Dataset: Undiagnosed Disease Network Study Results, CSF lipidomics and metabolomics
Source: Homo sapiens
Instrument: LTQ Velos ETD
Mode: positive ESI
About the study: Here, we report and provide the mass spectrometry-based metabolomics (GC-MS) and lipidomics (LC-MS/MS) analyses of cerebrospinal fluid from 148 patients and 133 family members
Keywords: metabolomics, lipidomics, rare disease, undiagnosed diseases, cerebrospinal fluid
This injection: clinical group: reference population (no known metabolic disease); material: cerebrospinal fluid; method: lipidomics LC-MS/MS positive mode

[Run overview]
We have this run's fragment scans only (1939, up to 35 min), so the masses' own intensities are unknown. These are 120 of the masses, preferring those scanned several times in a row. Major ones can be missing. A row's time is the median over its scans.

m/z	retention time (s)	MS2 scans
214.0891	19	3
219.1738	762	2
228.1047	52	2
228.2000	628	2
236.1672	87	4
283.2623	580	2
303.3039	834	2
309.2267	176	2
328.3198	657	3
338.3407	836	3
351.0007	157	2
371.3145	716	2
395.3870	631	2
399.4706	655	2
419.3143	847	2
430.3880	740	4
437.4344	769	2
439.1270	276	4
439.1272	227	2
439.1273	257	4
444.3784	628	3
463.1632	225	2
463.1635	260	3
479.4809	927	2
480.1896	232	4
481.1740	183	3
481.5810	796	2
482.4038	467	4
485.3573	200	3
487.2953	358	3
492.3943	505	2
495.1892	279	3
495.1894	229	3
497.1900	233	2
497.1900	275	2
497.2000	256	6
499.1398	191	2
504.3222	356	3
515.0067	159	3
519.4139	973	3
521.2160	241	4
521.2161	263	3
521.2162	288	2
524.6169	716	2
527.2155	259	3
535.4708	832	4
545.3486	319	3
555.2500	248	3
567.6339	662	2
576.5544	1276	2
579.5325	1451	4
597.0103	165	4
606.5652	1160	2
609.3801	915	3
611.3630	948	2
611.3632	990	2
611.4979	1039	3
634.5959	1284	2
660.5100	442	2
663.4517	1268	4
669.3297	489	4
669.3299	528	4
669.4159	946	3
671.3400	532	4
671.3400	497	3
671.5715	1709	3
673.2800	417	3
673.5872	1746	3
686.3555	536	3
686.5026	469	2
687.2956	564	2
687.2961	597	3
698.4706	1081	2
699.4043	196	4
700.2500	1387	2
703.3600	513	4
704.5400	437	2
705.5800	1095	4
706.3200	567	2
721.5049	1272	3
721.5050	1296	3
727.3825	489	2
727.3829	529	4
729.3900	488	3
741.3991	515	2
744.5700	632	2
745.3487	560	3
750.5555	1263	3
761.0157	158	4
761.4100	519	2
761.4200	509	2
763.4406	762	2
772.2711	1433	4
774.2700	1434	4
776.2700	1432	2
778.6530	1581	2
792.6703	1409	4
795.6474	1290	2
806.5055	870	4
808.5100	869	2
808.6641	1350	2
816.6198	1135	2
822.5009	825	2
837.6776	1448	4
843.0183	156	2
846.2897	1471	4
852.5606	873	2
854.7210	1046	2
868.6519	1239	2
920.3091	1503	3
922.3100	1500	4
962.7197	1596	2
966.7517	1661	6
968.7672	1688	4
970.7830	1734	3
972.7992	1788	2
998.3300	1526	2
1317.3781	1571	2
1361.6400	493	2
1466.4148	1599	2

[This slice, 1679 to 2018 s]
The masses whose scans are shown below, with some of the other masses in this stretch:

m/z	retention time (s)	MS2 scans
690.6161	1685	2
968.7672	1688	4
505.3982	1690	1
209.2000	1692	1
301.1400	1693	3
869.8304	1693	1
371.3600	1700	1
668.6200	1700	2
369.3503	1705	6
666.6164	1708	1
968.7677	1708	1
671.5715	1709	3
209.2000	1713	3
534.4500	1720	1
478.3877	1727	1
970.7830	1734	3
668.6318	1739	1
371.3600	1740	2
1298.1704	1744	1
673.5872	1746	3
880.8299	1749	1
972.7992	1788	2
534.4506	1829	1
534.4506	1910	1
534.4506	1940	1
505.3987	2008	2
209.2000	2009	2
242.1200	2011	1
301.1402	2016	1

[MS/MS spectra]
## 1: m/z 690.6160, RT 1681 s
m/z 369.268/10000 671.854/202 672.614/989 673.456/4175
Best ion formula, uncertain: C47H80NO2+. This scan alone may not settle the call.
Peaks:
  672.614 C47H78NO+ (H2O lost)

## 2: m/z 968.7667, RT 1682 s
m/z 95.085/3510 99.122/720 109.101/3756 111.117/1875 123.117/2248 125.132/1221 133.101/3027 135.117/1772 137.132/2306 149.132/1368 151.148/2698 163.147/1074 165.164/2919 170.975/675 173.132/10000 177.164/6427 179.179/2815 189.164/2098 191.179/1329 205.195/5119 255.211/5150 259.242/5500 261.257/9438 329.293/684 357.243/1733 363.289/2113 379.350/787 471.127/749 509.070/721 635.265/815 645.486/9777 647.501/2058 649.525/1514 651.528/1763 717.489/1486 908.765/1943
Lipid: TG 60:12 (C63H98O6, [M+NH4]+). Only the total of carbons and double bonds is known.
Peaks:
  95.085 C7H11+
  109.101 C8H13+
  111.117 C8H15+
  123.117 C9H15+
  125.132 C9H17+
  133.101 C10H13+
  135.117 C10H15+
  137.132 C10H17+
  149.132 C11H17+
  151.148 C11H19+
  163.147 C12H19+
  165.164 C12H21+
  173.132 C13H17+
  177.164 C13H21+
  179.179 C13H23+
  189.164 C14H21+
  191.179 C14H23+
  205.195 C15H25+
  255.211 C19H27+
  259.242 C19H31+
  261.257 C19H33+
  357.243 C23H33O3+
  363.289 C23H39O3+
  645.486 C43H65O4+
  647.501 C43H67O4+
  649.525 C43H69O4+

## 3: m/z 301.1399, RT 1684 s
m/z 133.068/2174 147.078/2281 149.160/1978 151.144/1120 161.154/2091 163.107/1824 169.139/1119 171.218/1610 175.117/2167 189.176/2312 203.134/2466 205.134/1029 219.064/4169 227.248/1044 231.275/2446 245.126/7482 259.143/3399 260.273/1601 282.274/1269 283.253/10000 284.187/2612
Composition C16H22NaO4+; not identified further. Another ion of the same compound would help confirm this.

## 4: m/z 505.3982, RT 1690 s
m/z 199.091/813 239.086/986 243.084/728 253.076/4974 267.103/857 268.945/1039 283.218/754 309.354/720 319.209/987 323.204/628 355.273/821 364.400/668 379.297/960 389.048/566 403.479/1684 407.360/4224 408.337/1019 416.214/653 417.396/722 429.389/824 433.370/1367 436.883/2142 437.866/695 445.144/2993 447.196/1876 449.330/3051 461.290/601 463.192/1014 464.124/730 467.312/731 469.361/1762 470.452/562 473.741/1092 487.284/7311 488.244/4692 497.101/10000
Best ion formula, uncertain: C30H53N2O4+. This scan alone may not settle the call. Some main peaks are unassigned, so the spectrum may be mixed.

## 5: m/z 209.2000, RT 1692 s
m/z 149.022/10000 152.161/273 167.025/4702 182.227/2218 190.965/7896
Composition C13H25N2+; not identified further. This scan alone may not settle the call. Some main peaks are unassigned, so the spectrum may be mixed.

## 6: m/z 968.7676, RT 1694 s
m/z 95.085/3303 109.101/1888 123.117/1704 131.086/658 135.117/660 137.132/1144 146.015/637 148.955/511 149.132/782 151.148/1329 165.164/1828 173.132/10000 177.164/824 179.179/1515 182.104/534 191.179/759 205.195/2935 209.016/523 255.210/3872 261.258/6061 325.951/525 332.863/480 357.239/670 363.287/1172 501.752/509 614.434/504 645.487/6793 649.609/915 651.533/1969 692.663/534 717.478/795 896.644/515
Ion C63H102NO6+, likely [M+NH4]+ of C63H98O6; structure open. Likely class: Prenol lipids.
Peaks:
  95.085 C7H11+
  109.101 C8H13+
  123.117 C9H15+
  131.086 C10H11+
  135.117 C10H15+
  137.132 C10H17+
  149.132 C11H17+
  151.148 C11H19+
  165.164 C12H21+
  173.132 C13H17+
  177.164 C13H21+
  179.179 C13H23+
  191.179 C14H23+
  205.195 C15H25+
  255.210 C19H27+
  261.258 C19H33+
  357.239 C23H33O3+
  363.287 C23H39O3+
  645.487 C43H65O4+
  649.609 C42H81O4+
  651.533 C43H71O4+

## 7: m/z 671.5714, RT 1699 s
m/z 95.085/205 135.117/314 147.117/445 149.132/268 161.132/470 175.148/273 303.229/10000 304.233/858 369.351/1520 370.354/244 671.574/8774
C45H76O2, [M+Na]+: CE 18:2 or an isomer (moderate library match). Compound class: cholesteryl ester.
Peaks:
  161.132 C12H17+
  303.229 C18H32NaO2+
  671.574 C45H76NaO2+ precursor

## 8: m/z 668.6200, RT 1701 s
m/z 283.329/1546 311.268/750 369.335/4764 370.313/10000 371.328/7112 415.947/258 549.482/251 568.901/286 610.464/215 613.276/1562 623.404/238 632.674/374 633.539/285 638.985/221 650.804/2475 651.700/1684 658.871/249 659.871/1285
Best ion formula, uncertain: C41H82NO5+. Some main peaks are unassigned, so the spectrum may be mixed.

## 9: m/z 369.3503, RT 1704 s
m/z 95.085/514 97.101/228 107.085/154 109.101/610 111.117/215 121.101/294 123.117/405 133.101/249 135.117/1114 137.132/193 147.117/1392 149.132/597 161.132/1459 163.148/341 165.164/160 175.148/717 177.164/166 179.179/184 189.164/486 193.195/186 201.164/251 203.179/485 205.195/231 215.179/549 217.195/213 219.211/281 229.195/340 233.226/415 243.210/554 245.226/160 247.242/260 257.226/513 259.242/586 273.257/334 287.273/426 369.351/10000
Composition C27H45+; not identified further. Likely class: Steroids and steroid derivatives.
Peaks:
  95.085 C7H11+
  97.101 C7H13+
  107.085 C8H11+
  109.101 C8H13+
  111.117 C8H15+
  121.101 C9H13+
  123.117 C9H15+
  133.101 C10H13+
  135.117 C10H15+
  137.132 C10H17+
  147.117 C11H15+
  149.132 C11H17+
  161.132 C12H17+
  163.148 C12H19+
  165.164 C12H21+
  175.148 C13H19+ (C14H26 lost)
  177.164 C13H21+ (C14H24 lost)
  179.179 C13H23+ (C14H22 lost)
  189.164 C14H21+ (C13H24 lost)
  193.195 C14H25+ (C13H20 lost)
  201.164 C15H21+ (C12H24 lost)
  203.179 C15H23+ (C12H22 lost)
  205.195 C15H25+ (C12H20 lost)
  215.179 C16H23+ (C11H22 lost)
  217.195 C16H25+ (C11H20 lost)
  219.211 C16H27+ (C11H18 lost)
  229.195 C17H25+ (C10H20 lost)
  233.226 C17H29+ (C10H16 lost)
  243.210 C18H27+ (C9H18 lost)
  245.226 C18H29+ (C9H16 lost)
  247.242 C18H31+ (C9H14 lost)
  257.226 C19H29+ (C8H16 lost)
  259.242 C19H31+ (C8H14 lost)
  273.257 C20H33+ (C7H12 lost)
  287.273 C21H35+ (C6H10 lost)
  369.351 C27H45+ precursor

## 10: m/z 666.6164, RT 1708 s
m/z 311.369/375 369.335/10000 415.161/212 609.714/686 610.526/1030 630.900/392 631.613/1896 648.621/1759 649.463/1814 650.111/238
Comes out with scan 7, and together they fit one molecule, C45H76O2, as [M+Na]+ there and [M+NH4]+ here. So this ion is probably C45H80NO2+.

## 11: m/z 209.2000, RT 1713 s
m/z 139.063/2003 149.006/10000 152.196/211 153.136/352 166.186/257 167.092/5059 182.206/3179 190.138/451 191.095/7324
Composition C13H25N2+; not identified further. This scan alone may not settle the call. Some main peaks are unassigned, so the spectrum may be mixed.

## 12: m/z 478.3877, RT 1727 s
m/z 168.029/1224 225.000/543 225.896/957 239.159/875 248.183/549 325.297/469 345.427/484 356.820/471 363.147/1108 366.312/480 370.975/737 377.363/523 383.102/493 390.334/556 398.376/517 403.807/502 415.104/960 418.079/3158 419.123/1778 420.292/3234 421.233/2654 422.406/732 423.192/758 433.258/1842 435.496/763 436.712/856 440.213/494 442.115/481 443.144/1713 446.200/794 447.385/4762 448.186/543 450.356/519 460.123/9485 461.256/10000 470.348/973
Best ion formula, uncertain: C29H52NO4+. This scan alone may not settle the call. Some main peaks are unassigned, so the spectrum may be mixed.

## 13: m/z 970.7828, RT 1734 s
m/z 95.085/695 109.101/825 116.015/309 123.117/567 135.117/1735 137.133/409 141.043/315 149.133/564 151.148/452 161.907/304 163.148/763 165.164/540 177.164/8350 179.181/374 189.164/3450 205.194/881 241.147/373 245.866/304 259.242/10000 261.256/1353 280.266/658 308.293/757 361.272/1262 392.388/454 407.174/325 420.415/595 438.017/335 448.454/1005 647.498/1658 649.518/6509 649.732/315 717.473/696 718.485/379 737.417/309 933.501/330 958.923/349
Level 3: TG 60:11 | C63H100O6 | [M+NH4]+.
Peaks:
  95.085 C7H11+
  109.101 C8H13+
  123.117 C9H15+
  135.117 C10H15+
  137.133 C10H17+
  149.133 C11H17+
  151.148 C11H19+
  163.148 C12H19+
  165.164 C12H21+
  177.164 C13H21+
  189.164 C14H21+
  205.194 C15H25+
  259.242 C19H31+
  261.256 C19H33+
  280.266 C18H34NO+
  308.293 C20H38NO+
  361.272 C23H37O3+
  392.388 C26H50NO+
  448.454 C30H58NO+
  647.498 C43H67O4+
  649.518 C43H69O4+

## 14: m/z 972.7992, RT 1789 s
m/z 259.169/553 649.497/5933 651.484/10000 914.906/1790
Best ion formula, uncertain: C63H106NO6+.
Peaks:
  259.169 C17H23O2+

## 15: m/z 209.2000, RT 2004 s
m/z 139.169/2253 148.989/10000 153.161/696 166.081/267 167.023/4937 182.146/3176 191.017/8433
Reads as siloxane background ion. This scan alone may not settle the call.

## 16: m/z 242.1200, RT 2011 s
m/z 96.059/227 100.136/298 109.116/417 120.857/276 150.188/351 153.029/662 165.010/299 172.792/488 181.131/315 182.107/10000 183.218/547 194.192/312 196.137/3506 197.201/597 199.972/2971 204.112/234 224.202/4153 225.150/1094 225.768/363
Best ion formula, uncertain: C12H20NO2S+. This scan alone may not settle the call. Some main peaks are unassigned, so the spectrum may be mixed.

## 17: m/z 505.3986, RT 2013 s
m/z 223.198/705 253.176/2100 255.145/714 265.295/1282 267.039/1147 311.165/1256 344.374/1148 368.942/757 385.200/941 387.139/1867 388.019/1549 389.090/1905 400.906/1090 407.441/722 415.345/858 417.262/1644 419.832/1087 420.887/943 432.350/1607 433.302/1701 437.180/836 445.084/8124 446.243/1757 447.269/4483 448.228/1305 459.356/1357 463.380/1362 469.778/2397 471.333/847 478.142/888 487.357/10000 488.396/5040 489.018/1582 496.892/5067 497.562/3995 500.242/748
Best ion formula, uncertain: C30H53N2O4+. This scan alone may not settle the call. Some main peaks are unassigned, so the spectrum may be mixed.

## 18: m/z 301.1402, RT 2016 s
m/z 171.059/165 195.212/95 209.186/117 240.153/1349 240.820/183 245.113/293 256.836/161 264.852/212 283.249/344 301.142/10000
Best ion formula, uncertain: C16H22NaO4+. Another ion of the same compound would help confirm this.

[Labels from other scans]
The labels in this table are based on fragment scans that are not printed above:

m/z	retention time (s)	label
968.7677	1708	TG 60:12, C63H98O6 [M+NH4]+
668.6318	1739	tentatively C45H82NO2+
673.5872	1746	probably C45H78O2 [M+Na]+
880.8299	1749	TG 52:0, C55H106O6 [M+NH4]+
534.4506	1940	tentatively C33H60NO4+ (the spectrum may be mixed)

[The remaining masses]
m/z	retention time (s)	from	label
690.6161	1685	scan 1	tentatively C47H80NO2+
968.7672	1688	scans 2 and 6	TG 60:12, C63H98O6 [M+NH4]+
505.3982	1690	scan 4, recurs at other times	tentatively C30H53N2O4+ (the spectrum may be mixed) (perhaps background, or a peak's tail)
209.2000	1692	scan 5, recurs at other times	probably C13H25N2+ (the spectrum may be mixed) (perhaps background, or a peak's tail)
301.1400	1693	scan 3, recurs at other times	probably C16H22NaO4+ (perhaps background, or a peak's tail)
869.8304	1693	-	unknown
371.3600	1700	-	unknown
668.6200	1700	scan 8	tentatively C41H82NO5+ (the spectrum may be mixed)
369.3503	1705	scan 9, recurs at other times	C27H45+ (perhaps background, or a peak's tail)
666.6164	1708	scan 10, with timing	probably [M+NH4]+ of the molecule that gives 671.5715 (tentatively CE 18:2 or an isomer)
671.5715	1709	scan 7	tentatively CE 18:2 or an isomer, C45H76O2 [M+Na]+
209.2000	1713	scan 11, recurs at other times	probably C13H25N2+ (the spectrum may be mixed) (perhaps background, or a peak's tail)
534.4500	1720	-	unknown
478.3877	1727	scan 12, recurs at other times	tentatively C29H52NO4+ (the spectrum may be mixed) (perhaps background, or a peak's tail)
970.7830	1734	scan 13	TG 60:11, C63H100O6 [M+NH4]+
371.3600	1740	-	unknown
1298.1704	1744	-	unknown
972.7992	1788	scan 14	tentatively C63H106NO6+
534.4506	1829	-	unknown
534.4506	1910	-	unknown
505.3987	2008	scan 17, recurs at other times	tentatively C30H53N2O4+ (the spectrum may be mixed) (perhaps background, or a peak's tail)
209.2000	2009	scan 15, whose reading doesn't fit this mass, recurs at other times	unknown (perhaps background, or a peak's tail)
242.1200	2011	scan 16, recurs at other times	tentatively C12H20NO2S+ (the spectrum may be mixed) (perhaps background, or a peak's tail)
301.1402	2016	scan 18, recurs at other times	tentatively C16H22NaO4+ (perhaps background, or a peak's tail)

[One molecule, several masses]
- At 1709 s, 2 masses probably come from one molecule, tentatively CE 18:2 or an isomer (C45H76O2): 671.5715 [M+Na]+ and 666.6164 [M+NH4]+.